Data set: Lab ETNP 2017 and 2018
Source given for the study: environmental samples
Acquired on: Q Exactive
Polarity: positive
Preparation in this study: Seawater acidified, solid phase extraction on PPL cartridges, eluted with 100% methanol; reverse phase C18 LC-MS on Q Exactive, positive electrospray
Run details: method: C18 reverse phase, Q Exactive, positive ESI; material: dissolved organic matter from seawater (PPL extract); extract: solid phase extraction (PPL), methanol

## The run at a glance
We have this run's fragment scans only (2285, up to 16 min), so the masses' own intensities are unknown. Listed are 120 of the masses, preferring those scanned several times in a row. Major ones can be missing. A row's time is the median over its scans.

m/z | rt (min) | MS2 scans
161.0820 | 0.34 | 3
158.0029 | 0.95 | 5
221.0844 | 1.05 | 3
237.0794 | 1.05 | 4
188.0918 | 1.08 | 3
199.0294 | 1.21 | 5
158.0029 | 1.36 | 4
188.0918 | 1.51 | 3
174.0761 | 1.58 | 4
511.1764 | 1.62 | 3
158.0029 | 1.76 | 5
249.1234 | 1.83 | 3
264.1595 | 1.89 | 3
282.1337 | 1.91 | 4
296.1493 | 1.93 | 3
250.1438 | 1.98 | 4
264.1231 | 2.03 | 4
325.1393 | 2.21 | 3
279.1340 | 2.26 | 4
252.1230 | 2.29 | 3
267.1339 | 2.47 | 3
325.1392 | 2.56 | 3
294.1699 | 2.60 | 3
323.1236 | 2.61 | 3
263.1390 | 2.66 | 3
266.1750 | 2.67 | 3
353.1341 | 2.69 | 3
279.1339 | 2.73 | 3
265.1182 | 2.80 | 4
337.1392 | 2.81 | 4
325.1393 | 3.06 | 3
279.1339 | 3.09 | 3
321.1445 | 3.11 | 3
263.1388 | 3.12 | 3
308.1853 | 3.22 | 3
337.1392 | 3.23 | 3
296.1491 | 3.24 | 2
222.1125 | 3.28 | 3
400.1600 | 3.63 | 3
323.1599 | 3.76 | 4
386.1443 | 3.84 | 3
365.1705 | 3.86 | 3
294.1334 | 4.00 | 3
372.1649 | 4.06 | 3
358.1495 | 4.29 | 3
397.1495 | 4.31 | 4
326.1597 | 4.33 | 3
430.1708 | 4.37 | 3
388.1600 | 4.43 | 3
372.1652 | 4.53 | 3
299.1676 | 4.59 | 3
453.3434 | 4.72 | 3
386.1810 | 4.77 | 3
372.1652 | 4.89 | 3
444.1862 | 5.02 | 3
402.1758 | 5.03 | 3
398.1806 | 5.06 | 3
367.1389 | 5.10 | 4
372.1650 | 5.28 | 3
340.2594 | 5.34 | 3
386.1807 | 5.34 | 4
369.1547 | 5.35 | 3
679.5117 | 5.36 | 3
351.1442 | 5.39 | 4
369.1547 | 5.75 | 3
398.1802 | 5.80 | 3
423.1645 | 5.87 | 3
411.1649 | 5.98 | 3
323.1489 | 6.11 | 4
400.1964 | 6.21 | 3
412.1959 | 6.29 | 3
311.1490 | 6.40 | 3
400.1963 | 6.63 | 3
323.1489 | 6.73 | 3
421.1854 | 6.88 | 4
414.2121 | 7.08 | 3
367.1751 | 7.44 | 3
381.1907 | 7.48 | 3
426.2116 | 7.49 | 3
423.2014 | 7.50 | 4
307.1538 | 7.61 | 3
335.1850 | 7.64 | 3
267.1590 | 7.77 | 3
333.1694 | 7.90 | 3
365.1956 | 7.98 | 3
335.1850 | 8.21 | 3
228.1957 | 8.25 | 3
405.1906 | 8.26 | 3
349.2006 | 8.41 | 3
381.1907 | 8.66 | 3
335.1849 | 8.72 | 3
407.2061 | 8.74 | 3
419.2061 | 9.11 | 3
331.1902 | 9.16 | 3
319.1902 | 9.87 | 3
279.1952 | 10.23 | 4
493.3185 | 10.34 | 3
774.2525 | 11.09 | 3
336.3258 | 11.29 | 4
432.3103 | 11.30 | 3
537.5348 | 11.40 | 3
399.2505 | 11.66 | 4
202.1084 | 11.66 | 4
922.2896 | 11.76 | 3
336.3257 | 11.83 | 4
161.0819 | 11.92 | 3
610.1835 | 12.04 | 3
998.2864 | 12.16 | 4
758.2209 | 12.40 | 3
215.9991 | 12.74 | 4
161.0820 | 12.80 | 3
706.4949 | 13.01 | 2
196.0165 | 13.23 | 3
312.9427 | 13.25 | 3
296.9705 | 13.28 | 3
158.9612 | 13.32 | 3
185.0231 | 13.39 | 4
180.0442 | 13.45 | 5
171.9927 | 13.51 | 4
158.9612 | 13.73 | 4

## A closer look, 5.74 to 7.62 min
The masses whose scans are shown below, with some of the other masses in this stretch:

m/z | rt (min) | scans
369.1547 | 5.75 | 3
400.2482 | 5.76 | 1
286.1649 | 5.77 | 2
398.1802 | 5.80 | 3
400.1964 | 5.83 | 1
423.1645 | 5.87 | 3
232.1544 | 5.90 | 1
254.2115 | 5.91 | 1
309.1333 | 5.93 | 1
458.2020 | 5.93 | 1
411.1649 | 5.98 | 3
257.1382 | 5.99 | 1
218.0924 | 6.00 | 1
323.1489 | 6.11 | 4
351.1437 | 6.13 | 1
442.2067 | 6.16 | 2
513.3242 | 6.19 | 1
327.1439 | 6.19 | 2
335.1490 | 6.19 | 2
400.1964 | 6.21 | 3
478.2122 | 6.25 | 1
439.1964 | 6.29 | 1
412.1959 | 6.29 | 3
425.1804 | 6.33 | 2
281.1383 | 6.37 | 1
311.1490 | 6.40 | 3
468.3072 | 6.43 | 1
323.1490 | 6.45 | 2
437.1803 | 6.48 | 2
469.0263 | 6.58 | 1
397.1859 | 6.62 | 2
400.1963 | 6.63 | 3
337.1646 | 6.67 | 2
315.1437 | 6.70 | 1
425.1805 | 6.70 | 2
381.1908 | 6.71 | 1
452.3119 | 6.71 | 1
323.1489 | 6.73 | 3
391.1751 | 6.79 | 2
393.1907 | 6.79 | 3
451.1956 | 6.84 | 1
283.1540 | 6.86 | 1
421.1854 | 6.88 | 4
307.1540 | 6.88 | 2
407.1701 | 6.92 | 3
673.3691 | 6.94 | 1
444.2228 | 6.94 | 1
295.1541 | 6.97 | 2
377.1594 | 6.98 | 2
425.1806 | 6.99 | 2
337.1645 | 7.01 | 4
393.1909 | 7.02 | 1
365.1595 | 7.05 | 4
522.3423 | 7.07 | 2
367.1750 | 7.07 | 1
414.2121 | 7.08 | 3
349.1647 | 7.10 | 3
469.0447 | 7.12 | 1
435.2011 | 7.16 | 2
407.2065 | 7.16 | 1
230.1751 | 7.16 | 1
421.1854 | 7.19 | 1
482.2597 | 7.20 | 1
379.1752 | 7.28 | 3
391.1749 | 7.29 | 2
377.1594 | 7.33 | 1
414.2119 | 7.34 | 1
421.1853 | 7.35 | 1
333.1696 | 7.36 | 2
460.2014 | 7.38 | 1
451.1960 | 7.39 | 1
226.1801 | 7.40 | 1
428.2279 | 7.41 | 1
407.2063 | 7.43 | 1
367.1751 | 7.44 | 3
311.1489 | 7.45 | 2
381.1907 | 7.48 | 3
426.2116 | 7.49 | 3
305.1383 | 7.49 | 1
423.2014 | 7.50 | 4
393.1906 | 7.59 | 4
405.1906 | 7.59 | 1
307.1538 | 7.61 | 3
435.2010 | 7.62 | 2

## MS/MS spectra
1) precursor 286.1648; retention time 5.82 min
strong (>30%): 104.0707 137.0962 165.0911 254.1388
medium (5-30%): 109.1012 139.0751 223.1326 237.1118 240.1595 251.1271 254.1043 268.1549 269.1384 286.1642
Composition C14H24NO5+; not identified further. Confidence 0.99.
Assigned peaks:
  286.1642 = precursor
  269.1384 = C14H21O5+ loss of NH3
  268.1549 = C14H22NO4+ loss of H2O
  254.1388 = C13H20NO4+ loss of CH4O
  251.1271 = C14H19O4+ loss of H2O + NH3
  240.1595 = C13H22NO3+ loss of CH2O2
  237.1118 = C13H17O4+
  223.1326 = C13H19O3+ loss of CH5NO2
  165.0911 = C10H13O2+
  139.0751 = C8H11O2+
  137.0962 = C9H13O+
  109.1012 = C8H13+
  104.0707 = C4H10NO2+

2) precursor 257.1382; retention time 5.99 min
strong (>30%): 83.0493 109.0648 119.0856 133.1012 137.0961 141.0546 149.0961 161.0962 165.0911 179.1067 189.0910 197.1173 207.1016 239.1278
Ion C13H21O5+, likely [M+H]+ of C13H20O5; structure open. Confidence 0.85.
Assigned peaks:
  239.1278 = C13H19O4+ loss of H2O
  207.1016 = C12H15O3+
  197.1173 = C11H17O3+ loss of C2H4O2
  189.0910 = C12H13O2+
  179.1067 = C11H15O2+ loss of C2H6O3
  165.0911 = C10H13O2+ loss of C3H8O3
  161.0962 = C11H13O+
  149.0961 = C10H13O+
  141.0546 = C7H9O3+
  137.0961 = C9H13O+
  133.1012 = C10H13+
  119.0856 = C9H11+
  109.0648 = C7H9O+
  83.0493 = C5H7O+

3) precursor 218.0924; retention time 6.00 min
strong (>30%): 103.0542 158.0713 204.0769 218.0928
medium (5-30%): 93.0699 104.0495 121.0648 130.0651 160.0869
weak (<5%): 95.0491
Ion C11H12N3O2+, likely [M+H]+ of C11H11N3O2; structure open. Confidence 0.96. Likely class: Diazanaphthalenes.
Chance of each structure for C11H11N3O2 [M+H]+:
  COC(=O)c1nnc2cc(C)c(C)cc2n1 (in silico) (0.14)
  something else (0.86)
Assigned peaks:
  218.0928 = precursor
  204.0769 = C10H10N3O2+ loss of CH2
  160.0869 = C9H10N3+ loss of C2H2O2
  158.0713 = C9H8N3+ loss of C2H4O2
  130.0651 = C9H8N+ loss of C2H4N2O2
  121.0648 = C8H9O+ loss of C3H3N3O
  104.0495 = C7H6N+
  103.0542 = C8H7+
  93.0699 = C7H9+

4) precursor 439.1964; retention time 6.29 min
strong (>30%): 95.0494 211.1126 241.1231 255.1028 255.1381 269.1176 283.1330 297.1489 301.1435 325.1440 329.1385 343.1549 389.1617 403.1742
Composition C22H31O9+; not identified further. This ion alone may not settle the call. Confidence 0.97.
Assigned peaks:
  403.1742 = C22H27O7+ loss of 2 H2O
  343.1549 = C20H23O5+
  329.1385 = C19H21O5+
  325.1440 = C20H21O4+
  301.1435 = C18H21O4+
  297.1489 = C19H21O3+
  255.1381 = C17H19O2+
  241.1231 = C16H17O2+
  211.1126 = C15H15O+
  95.0494 = C6H7O+

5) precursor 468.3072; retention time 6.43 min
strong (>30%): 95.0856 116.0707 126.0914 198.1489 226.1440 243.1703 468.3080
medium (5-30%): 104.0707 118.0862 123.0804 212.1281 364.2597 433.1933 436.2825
Composition C24H42N3O6+; not identified further. Confidence 0.91.
Assigned peaks:
  468.3080 = precursor
  364.2597 = C20H34N3O3+
  243.1703 = C12H23N2O3+
  226.1440 = C12H20NO3+
  212.1281 = C11H18NO3+
  198.1489 = C11H20NO2+
  126.0914 = C7H12NO+
  123.0804 = C8H11O+
  118.0862 = C5H12NO2+
  116.0707 = C5H10NO2+
  104.0707 = C4H10NO2+
  95.0856 = C7H11+

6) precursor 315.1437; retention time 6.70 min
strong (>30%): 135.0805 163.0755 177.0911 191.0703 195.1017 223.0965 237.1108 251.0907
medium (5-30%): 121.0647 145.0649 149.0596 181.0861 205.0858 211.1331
Best ion formula, uncertain: C15H23O7+. Confidence 0.56.
Assigned peaks:
  251.0907 = C13H15O5+
  223.0965 = C12H15O4+ loss of C3H8O3
  211.1331 = C12H19O3+
  205.0858 = C12H13O3+
  195.1017 = C11H15O3+
  181.0861 = C10H13O3+
  177.0911 = C11H13O2+
  163.0755 = C10H11O2+
  149.0596 = C9H9O2+
  145.0649 = C10H9O+
  135.0805 = C9H11O+
  121.0647 = C8H9O+

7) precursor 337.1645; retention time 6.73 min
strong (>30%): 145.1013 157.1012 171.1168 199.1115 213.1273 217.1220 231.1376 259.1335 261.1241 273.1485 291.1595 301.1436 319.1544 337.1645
Ion C18H25O6+, likely [M+H]+ of C18H24O6; structure open. Confidence 0.92.
Assigned peaks:
  337.1645 = precursor
  319.1544 = C18H23O5+ loss of H2O
  301.1436 = C18H21O4+ loss of 2 H2O
  291.1595 = C17H23O4+ loss of CH2O2
  273.1485 = C17H21O3+ loss of CH2O2 + H2O
  259.1335 = C16H19O3+ loss of C2H6O3
  231.1376 = C15H19O2+
  217.1220 = C14H17O2+
  213.1273 = C15H17O+
  199.1115 = C14H15O+
  171.1168 = C13H15+
  157.1012 = C12H13+
  145.1013 = C11H13+

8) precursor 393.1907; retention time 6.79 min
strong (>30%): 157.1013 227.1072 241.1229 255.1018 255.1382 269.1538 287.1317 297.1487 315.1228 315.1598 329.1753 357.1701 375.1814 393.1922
Ion C21H29O7+, likely [M+H]+ of C21H28O7; structure open. Confidence 0.87.
Assigned peaks:
  393.1922 = precursor
  357.1701 = C21H25O5+ loss of 2 H2O
  329.1753 = C20H25O4+ loss of CH2O2 + H2O
  315.1598 = C19H23O4+ loss of C2H6O3
  315.1228 = C18H19O5+
  297.1487 = C19H21O3+
  269.1538 = C18H21O2+
  255.1382 = C17H19O2+
  241.1229 = C16H17O2+
  227.1072 = C15H15O2+
  157.1013 = C12H13+

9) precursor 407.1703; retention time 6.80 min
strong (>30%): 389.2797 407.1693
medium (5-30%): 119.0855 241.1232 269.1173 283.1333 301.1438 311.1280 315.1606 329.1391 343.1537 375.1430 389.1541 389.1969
Best ion formula, uncertain: C21H27O8+. Confidence 0.72.
Assigned peaks:
  407.1693 = precursor
  375.1430 = C20H23O7+ loss of CH4O
  343.1537 = C20H23O5+ loss of CH2O2 + H2O
  329.1391 = C19H21O5+ loss of C2H6O3
  311.1280 = C19H19O4+
  301.1438 = C18H21O4+
  283.1333 = C18H19O3+
  269.1173 = C17H17O3+
  241.1232 = C16H17O2+
  119.0855 = C9H11+

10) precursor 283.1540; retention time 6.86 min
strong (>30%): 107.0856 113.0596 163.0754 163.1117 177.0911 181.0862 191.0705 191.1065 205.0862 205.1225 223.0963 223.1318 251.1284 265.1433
Ion C15H23O5+, likely [M+H]+ of C15H22O5; structure open. A better scan would help confirm this. Confidence 0.70.
Chance of each structure for C15H22O5 [M+H]+:
  artemisinin, CC1CCC2C(C)C(=O)OC3OC4(C)CCC1C32OO4 (0.30)
  CC1CCC2CC(=O)OC3(C)OC4(C)CCC1C23OO4 (0.09)
  CC1CCC2C(C)C(=O)OC3OC4CC1C32OC4(C)O (0.08)
  something else (0.53)
Assigned peaks:
  265.1433 = C15H21O4+ loss of H2O
  251.1284 = C14H19O4+ loss of CH4O
  223.0963 = C12H15O4+ loss of C3H8O
  205.1225 = C13H17O2+ loss of C2H6O3
  205.0862 = C12H13O3+
  191.1065 = C12H15O2+ loss of C3H8O3
  181.0862 = C10H13O3+
  177.0911 = C11H13O2+
  163.1117 = C11H15O+
  163.0754 = C10H11O2+
  113.0596 = C6H9O2+
  107.0856 = C8H11+

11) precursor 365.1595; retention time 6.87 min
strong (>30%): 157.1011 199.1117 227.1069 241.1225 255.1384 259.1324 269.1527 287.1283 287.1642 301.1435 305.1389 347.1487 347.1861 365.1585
Composition C19H25O7+; not identified further. Confidence 0.99.
Assigned peaks:
  365.1585 = precursor
  347.1487 = C19H23O6+ loss of H2O
  305.1389 = C17H21O5+ loss of C2H4O2
  301.1435 = C18H21O4+ loss of CH2O2 + H2O
  287.1642 = C18H23O3+ loss of CH2O4
  287.1283 = C17H19O4+ loss of C2H6O3
  269.1527 = C18H21O2+ loss of CH4O5
  259.1324 = C16H19O3+
  255.1384 = C17H19O2+
  241.1225 = C16H17O2+
  227.1069 = C15H15O2+
  199.1117 = C14H15O+
  157.1011 = C12H13+

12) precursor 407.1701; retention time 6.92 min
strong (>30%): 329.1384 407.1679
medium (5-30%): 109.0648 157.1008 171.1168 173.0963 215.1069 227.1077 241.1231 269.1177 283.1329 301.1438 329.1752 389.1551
Ion C21H27O8+, likely [M+H]+ of C21H26O8; structure open. Confidence 0.85.
Assigned peaks:
  407.1679 = precursor
  329.1752 = C20H25O4+ loss of CH2O4
  329.1384 = C19H21O5+ loss of C2H6O3
  301.1438 = C18H21O4+
  283.1329 = C18H19O3+
  269.1177 = C17H17O3+
  241.1231 = C16H17O2+
  215.1069 = C14H15O2+
  173.0963 = C12H13O+
  171.1168 = C13H15+
  157.1008 = C12H13+
  109.0648 = C7H9O+

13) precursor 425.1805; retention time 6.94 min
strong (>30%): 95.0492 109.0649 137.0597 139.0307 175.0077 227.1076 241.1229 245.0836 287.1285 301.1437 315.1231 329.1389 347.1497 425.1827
Ion C21H29O9+, likely [M+H]+ of C21H28O9; structure open. Confidence 0.83.
Assigned peaks:
  425.1827 = precursor
  347.1497 = C19H23O6+ loss of C2H6O3
  329.1389 = C19H21O5+
  315.1231 = C18H19O5+
  301.1437 = C18H21O4+
  287.1285 = C17H19O4+
  241.1229 = C16H17O2+
  227.1076 = C15H15O2+
  137.0597 = C8H9O2+
  109.0649 = C7H9O+
  95.0492 = C6H7O+

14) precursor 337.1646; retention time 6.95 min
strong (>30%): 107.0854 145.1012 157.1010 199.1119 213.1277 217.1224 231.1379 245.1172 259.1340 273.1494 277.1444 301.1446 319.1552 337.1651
Ion C18H25O6+, likely [M+H]+ of C18H24O6; structure open. Confidence 0.89.
Assigned peaks:
  337.1651 = precursor
  277.1444 = C16H21O4+ loss of C2H4O2
  273.1494 = C17H21O3+ loss of CH2O2 + H2O
  245.1172 = C15H17O3+ loss of C3H8O3
  231.1379 = C15H19O2+
  217.1224 = C14H17O2+
  213.1277 = C15H17O+
  199.1119 = C14H15O+
  157.1010 = C12H13+
  145.1012 = C11H13+
  107.0854 = C8H11+

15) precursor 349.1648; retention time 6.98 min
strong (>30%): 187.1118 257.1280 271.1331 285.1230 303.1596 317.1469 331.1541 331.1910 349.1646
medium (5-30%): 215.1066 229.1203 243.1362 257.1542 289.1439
Ion C19H25O6+, likely [M+H]+ of C19H24O6; structure open. Confidence 0.73.
Assigned peaks:
  349.1646 = precursor
  331.1541 = C19H23O5+ loss of H2O
  303.1596 = C18H23O4+ loss of CH2O2
  289.1439 = C17H21O4+ loss of C2H4O2
  271.1331 = C17H19O3+ loss of C2H6O3
  257.1542 = C17H21O2+ loss of C2H4O4
  215.1066 = C14H15O2+
  187.1118 = C13H15O+

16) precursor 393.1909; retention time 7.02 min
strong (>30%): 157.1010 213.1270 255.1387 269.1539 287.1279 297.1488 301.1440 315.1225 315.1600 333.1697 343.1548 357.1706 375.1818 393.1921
Ion C21H29O7+, likely [M+H]+ of C21H28O7; structure open. Confidence 0.84.
Assigned peaks:
  393.1921 = precursor
  357.1706 = C21H25O5+ loss of 2 H2O
  343.1548 = C20H23O5+
  333.1697 = C19H25O5+ loss of C2H4O2
  315.1600 = C19H23O4+ loss of C2H6O3
  315.1225 = C18H19O5+
  301.1440 = C18H21O4+ loss of C3H8O3
  297.1488 = C19H21O3+
  287.1279 = C17H19O4+
  269.1539 = C18H21O2+
  255.1387 = C17H19O2+
  213.1270 = C15H17O+
  157.1010 = C12H13+

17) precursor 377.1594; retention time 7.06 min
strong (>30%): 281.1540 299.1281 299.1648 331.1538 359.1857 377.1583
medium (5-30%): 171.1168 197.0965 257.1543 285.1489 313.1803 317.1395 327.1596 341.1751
Composition C20H25O7+; not identified further. Confidence 1.00.
Assigned peaks:
  377.1583 = precursor
  331.1538 = C19H23O5+ loss of CH2O2
  299.1648 = C19H23O3+ loss of CH2O4
  299.1281 = C18H19O4+ loss of C2H6O3
  285.1489 = C18H21O3+ loss of C2H4O4
  281.1540 = C19H21O2+ loss of CH4O5
  257.1543 = C17H21O2+
  197.0965 = C14H13O+
  171.1168 = C13H15+

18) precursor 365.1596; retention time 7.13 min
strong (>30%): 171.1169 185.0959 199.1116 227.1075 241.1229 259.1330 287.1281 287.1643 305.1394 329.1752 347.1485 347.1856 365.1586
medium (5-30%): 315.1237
Ion C19H25O7+, likely [M+H]+ of C19H24O7; structure open. Confidence 0.73.
Assigned peaks:
  365.1586 = precursor
  347.1485 = C19H23O6+ loss of H2O
  287.1643 = C18H23O3+ loss of CH2O4
  287.1281 = C17H19O4+ loss of C2H6O3
  259.1330 = C16H19O3+
  241.1229 = C16H17O2+
  227.1075 = C15H15O2+
  199.1116 = C14H15O+
  185.0959 = C13H13O+
  171.1169 = C13H15+

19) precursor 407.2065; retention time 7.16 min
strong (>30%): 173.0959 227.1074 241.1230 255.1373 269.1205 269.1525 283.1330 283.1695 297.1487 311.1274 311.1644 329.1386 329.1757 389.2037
Best ion formula, uncertain: C22H31O7+. Confidence 0.59.
Assigned peaks:
  329.1386 = C19H21O5+
  311.1644 = C20H23O3+
  311.1274 = C19H19O4+
  297.1487 = C19H21O3+
  283.1695 = C19H23O2+
  255.1373 = C17H19O2+
  241.1230 = C16H17O2+
  227.1074 = C15H15O2+
  173.0959 = C12H13O+

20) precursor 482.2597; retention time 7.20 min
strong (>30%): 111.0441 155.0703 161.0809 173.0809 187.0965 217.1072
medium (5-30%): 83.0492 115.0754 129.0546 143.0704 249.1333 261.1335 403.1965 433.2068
Ion C21H40NO11+, likely [M+NH4]+ of C21H36O11; structure open. Confidence 0.95.
Assigned peaks:
  433.2068 = C20H33O10+
  403.1965 = C19H31O9+
  261.1335 = C12H21O6+
  249.1333 = C11H21O6+
  217.1072 = C10H17O5+
  187.0965 = C9H15O4+
  173.0809 = C8H13O4+
  161.0809 = C7H13O4+
  155.0703 = C8H11O3+
  143.0704 = C7H11O3+
  129.0546 = C6H9O3+
  115.0754 = C6H11O2+
  111.0441 = C6H7O2+
  83.0492 = C5H7O+

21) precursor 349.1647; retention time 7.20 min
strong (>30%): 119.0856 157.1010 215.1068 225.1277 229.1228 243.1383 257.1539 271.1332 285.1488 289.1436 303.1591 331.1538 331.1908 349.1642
Ion C19H25O6+, likely [M+H]+ of C19H24O6; structure open. Confidence 0.86.
Assigned peaks:
  349.1642 = precursor
  331.1538 = C19H23O5+ loss of H2O
  303.1591 = C18H23O4+ loss of CH2O2
  289.1436 = C17H21O4+ loss of C2H4O2
  285.1488 = C18H21O3+ loss of CH2O2 + H2O
  271.1332 = C17H19O3+ loss of C2H6O3
  257.1539 = C17H21O2+ loss of C2H4O4
  243.1383 = C16H19O2+
  229.1228 = C15H17O2+
  225.1277 = C16H17O+
  215.1068 = C14H15O2+
  157.1010 = C12H13+
  119.0856 = C9H11+

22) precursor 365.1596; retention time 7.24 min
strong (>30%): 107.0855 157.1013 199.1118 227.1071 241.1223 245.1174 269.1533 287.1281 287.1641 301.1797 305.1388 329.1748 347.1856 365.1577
Ion C19H25O7+, likely [M+H]+ of C19H24O7; structure open. Confidence 0.87.
Assigned peaks:
  365.1577 = precursor
  305.1388 = C17H21O5+ loss of C2H4O2
  287.1641 = C18H23O3+ loss of CH2O4
  287.1281 = C17H19O4+ loss of C2H6O3
  269.1533 = C18H21O2+ loss of CH4O5
  245.1174 = C15H17O3+
  241.1223 = C16H17O2+
  227.1071 = C15H15O2+
  199.1118 = C14H15O+
  157.1013 = C12H13+
  107.0855 = C8H11+

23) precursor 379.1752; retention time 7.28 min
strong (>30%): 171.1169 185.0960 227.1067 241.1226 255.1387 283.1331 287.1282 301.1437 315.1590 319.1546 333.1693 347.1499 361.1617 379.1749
Ion C20H27O7+, likely [M+H]+ of C20H26O7; structure open. Confidence 0.89.
Assigned peaks:
  379.1749 = precursor
  333.1693 = C19H25O5+ loss of CH2O2
  319.1546 = C18H23O5+ loss of C2H4O2
  315.1590 = C19H23O4+ loss of CH2O2 + H2O
  301.1437 = C18H21O4+ loss of C2H6O3
  287.1282 = C17H19O4+ loss of C3H8O3
  283.1331 = C18H19O3+
  255.1387 = C17H19O2+
  241.1226 = C16H17O2+
  227.1067 = C15H15O2+
  185.0960 = C13H13O+
  171.1169 = C13H15+

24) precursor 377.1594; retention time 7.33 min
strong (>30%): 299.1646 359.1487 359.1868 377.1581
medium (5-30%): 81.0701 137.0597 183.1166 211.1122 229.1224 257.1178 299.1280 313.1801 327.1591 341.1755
Composition C20H25O7+; not identified further. Confidence 1.00.
Assigned peaks:
  377.1581 = precursor
  359.1487 = C20H23O6+ loss of H2O
  299.1646 = C19H23O3+ loss of CH2O4
  299.1280 = C18H19O4+ loss of C2H6O3
  257.1178 = C16H17O3+
  229.1224 = C15H17O2+
  211.1122 = C15H15O+
  183.1166 = C14H15+
  137.0597 = C8H9O2+
  81.0701 = C6H9+

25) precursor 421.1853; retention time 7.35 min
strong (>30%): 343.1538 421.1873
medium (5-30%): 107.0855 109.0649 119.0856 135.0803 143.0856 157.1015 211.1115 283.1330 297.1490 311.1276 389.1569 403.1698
Ion C22H29O8+, likely [M+H]+ of C22H28O8; structure open. Confidence 0.83.
Assigned peaks:
  421.1873 = precursor
  343.1538 = C20H23O5+ loss of C2H6O3
  311.1276 = C19H19O4+
  297.1490 = C19H21O3+
  283.1330 = C18H19O3+
  211.1115 = C15H15O+
  157.1015 = C12H13+
  143.0856 = C11H11+
  135.0803 = C9H11O+
  119.0856 = C9H11+
  109.0649 = C7H9O+
  107.0855 = C8H11+

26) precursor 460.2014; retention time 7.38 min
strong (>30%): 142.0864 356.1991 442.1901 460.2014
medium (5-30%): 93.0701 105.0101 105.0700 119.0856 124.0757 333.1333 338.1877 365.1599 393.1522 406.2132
Precursor loses H2O to 442.1901. Small ions: 142.0864 C7H12NO2+, 124.0757 C7H10NO+, 119.0856 C9H11+, 105.0700 C8H9+, 93.0701 C7H9+. No formula scored well. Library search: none.

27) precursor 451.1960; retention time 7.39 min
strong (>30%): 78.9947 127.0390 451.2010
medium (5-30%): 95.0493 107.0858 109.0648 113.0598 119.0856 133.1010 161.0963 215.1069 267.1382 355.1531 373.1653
Small ions: 133.1010 C10H13+, 127.0390 C6H7O3+, 119.0856 C9H11+, 113.0598 C6H9O2+, 109.0648 C7H9O+, 107.0858 C8H11+, 95.0493 C6H7O+. No formula scored well. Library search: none.

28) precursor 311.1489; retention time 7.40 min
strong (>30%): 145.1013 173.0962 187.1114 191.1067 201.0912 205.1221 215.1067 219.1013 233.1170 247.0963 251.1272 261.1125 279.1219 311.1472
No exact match. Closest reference: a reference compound, COC(=O)C1=CC(O)C23OOC1CC2(C)CCC3C(C)C ([M+H]+ 297.1697), shifted by +13.9793 (+O -H2). That gives C16H22O6 ([M+H]+). The formula is firmer than the structure.
Assigned peaks:
  311.1472 = precursor
  279.1219 = C15H19O5+ loss of CH4O
  261.1125 = C15H17O4+
  233.1170 = C14H17O3+ loss of C2H6O3
  219.1013 = C13H15O3+ loss of C3H8O3
  215.1067 = C14H15O2+
  205.1221 = C13H17O2+
  201.0912 = C13H13O2+
  191.1067 = C12H15O2+
  187.1114 = C13H15O+
  173.0962 = C12H13O+
  145.1013 = C11H13+

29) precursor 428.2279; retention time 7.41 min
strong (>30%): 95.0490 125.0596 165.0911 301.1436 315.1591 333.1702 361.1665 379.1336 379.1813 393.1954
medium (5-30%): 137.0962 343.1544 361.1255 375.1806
Best ion formula, uncertain: C21H34NO8+. Confidence 0.57.
Assigned peaks:
  375.1806 = C21H27O6+ loss of 2 H2O + NH3
  343.1544 = C20H23O5+
  333.1702 = C19H25O5+
  315.1591 = C19H23O4+
  301.1436 = C18H21O4+
  165.0911 = C10H13O2+
  137.0962 = C9H13O+
  125.0596 = C7H9O2+
  95.0490 = C6H7O+

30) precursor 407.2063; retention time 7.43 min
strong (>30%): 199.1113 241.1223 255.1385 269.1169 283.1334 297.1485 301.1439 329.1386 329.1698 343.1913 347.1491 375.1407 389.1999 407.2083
Ion C22H31O7+, likely [M+H]+ of C22H30O7; structure open. Confidence 0.83.
Assigned peaks:
  407.2083 = precursor
  347.1491 = C19H23O6+ loss of C3H8O
  343.1913 = C21H27O4+ loss of CH2O2 + H2O
  329.1386 = C19H21O5+
  301.1439 = C18H21O4+
  297.1485 = C19H21O3+
  255.1385 = C17H19O2+
  241.1223 = C16H17O2+
  199.1113 = C14H15O+

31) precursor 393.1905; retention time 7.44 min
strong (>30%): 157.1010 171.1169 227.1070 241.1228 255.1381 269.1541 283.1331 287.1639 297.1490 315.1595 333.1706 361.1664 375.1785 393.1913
Ion C21H29O7+, likely [M+H]+ of C21H28O7; structure open. Confidence 0.87.
Assigned peaks:
  393.1913 = precursor
  333.1706 = C19H25O5+ loss of C2H4O2
  315.1595 = C19H23O4+ loss of C2H6O3
  297.1490 = C19H21O3+
  287.1639 = C18H23O3+
  283.1331 = C18H19O3+
  269.1541 = C18H21O2+
  255.1381 = C17H19O2+
  241.1228 = C16H17O2+
  227.1070 = C15H15O2+
  171.1169 = C13H15+
  157.1010 = C12H13+

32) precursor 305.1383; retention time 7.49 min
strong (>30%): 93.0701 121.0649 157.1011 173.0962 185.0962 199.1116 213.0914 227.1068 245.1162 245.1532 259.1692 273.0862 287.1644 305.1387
Composition C17H21O5+; not identified further. Confidence 1.00.
Assigned peaks:
  305.1387 = precursor
  227.1068 = C15H15O2+ loss of C2H6O3
  213.0914 = C14H13O2+ loss of C3H8O3
  199.1116 = C14H15O+
  185.0962 = C13H13O+
  173.0962 = C12H13O+
  157.1011 = C12H13+
  121.0649 = C8H9O+
  93.0701 = C7H9+

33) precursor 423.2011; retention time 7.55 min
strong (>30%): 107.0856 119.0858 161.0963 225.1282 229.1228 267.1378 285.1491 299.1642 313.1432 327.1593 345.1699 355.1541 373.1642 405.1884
Ion C22H31O8+, likely [M+H]+ of C22H30O8; structure open. Confidence 0.85. Likely class: Prenol lipids.
Assigned peaks:
  373.1642 = C21H25O6+
  355.1541 = C21H23O5+
  345.1699 = C20H25O5+ loss of C2H6O3
  327.1593 = C20H23O4+
  313.1432 = C19H21O4+
  299.1642 = C19H23O3+
  285.1491 = C18H21O3+
  229.1228 = C15H17O2+
  225.1282 = C16H17O+
  161.0963 = C11H13O+
  119.0858 = C9H11+
  107.0856 = C8H11+

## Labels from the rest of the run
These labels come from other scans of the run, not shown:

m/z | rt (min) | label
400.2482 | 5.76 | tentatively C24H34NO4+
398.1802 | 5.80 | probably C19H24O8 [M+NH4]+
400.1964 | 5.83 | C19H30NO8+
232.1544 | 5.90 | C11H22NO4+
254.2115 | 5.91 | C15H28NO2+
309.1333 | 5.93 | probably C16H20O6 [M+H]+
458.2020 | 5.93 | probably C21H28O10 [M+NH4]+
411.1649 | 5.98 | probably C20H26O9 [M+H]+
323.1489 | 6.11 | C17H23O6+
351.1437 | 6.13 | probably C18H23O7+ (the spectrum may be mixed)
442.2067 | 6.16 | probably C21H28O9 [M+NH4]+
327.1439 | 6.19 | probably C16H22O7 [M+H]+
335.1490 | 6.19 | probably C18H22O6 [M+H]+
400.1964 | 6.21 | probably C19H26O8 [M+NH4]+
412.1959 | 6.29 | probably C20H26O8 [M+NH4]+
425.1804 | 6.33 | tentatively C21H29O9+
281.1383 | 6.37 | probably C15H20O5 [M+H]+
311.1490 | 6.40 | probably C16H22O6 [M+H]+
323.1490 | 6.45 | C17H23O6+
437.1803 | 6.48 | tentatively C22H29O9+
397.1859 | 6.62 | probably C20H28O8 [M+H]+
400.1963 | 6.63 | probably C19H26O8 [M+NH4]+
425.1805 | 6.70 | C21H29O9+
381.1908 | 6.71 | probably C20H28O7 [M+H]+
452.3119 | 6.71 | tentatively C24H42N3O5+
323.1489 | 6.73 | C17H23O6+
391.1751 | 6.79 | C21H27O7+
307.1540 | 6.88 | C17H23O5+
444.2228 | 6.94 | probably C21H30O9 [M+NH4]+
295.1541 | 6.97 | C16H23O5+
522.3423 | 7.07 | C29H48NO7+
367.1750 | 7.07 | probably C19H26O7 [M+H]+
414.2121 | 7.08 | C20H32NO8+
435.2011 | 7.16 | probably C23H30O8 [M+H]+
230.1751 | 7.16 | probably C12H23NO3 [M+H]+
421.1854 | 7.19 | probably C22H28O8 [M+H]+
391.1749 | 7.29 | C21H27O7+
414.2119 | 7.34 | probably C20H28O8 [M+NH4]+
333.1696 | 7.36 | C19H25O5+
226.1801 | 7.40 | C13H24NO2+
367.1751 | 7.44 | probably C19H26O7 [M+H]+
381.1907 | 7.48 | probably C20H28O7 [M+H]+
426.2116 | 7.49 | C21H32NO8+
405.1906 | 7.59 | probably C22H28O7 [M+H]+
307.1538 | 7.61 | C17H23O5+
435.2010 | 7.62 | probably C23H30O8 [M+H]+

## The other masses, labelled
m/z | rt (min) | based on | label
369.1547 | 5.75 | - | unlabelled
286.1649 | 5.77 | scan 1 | C14H24NO5+
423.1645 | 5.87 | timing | probably [M+H-H2O]+ of the molecule that gives 458.2020 (C21H28O10)
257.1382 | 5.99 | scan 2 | probably C13H20O5 [M+H]+
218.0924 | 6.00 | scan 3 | probably C11H11N3O2 [M+H]+
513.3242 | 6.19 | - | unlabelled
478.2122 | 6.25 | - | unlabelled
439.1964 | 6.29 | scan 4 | probably C22H31O9+
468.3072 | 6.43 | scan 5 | C24H42N3O6+
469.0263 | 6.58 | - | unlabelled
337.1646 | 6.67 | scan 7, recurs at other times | probably C18H24O6 [M+H]+ (perhaps background, or a peak's tail)
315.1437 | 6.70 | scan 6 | tentatively C15H23O7+
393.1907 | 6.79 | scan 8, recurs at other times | probably C21H28O7 [M+H]+ (perhaps background, or a peak's tail)
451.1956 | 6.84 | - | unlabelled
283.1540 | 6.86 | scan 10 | probably C15H22O5 [M+H]+
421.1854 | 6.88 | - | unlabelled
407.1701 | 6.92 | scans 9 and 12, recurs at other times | probably C21H26O8 [M+H]+ (perhaps background, or a peak's tail)
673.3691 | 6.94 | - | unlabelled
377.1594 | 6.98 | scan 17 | C20H25O7+
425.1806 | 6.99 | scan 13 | probably C21H28O9 [M+H]+
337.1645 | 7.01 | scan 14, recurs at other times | probably C18H24O6 [M+H]+ (perhaps background, or a peak's tail)
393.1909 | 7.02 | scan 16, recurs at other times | probably C21H28O7 [M+H]+ (perhaps background, or a peak's tail)
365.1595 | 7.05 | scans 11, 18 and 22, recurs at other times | probably C19H24O7 [M+H]+ (perhaps background, or a peak's tail)
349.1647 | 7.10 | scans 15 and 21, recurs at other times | probably C19H24O6 [M+H]+ (perhaps background, or a peak's tail)
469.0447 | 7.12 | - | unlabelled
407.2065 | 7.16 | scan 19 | tentatively C22H31O7+
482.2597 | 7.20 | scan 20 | probably C21H36O11 [M+NH4]+
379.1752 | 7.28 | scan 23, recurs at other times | probably C20H26O7 [M+H]+ (perhaps background, or a peak's tail)
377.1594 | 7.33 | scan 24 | C20H25O7+
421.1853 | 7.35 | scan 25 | probably C22H28O8 [M+H]+
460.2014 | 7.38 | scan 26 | unlabelled
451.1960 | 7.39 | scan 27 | unlabelled
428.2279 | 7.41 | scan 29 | tentatively C21H34NO8+
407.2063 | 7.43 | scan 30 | probably C22H30O7 [M+H]+
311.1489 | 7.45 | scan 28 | probably C16H22O6 [M+H]+
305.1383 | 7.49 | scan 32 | C17H21O5+
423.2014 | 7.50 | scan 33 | probably C22H30O8 [M+H]+
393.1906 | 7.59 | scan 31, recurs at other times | probably C21H28O7 [M+H]+ (perhaps background, or a peak's tail)

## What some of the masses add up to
- At 5.93 min, 2 masses probably come from one molecule, C21H28O10: 458.2020 [M+NH4]+ and 423.1645 [M+H-H2O]+.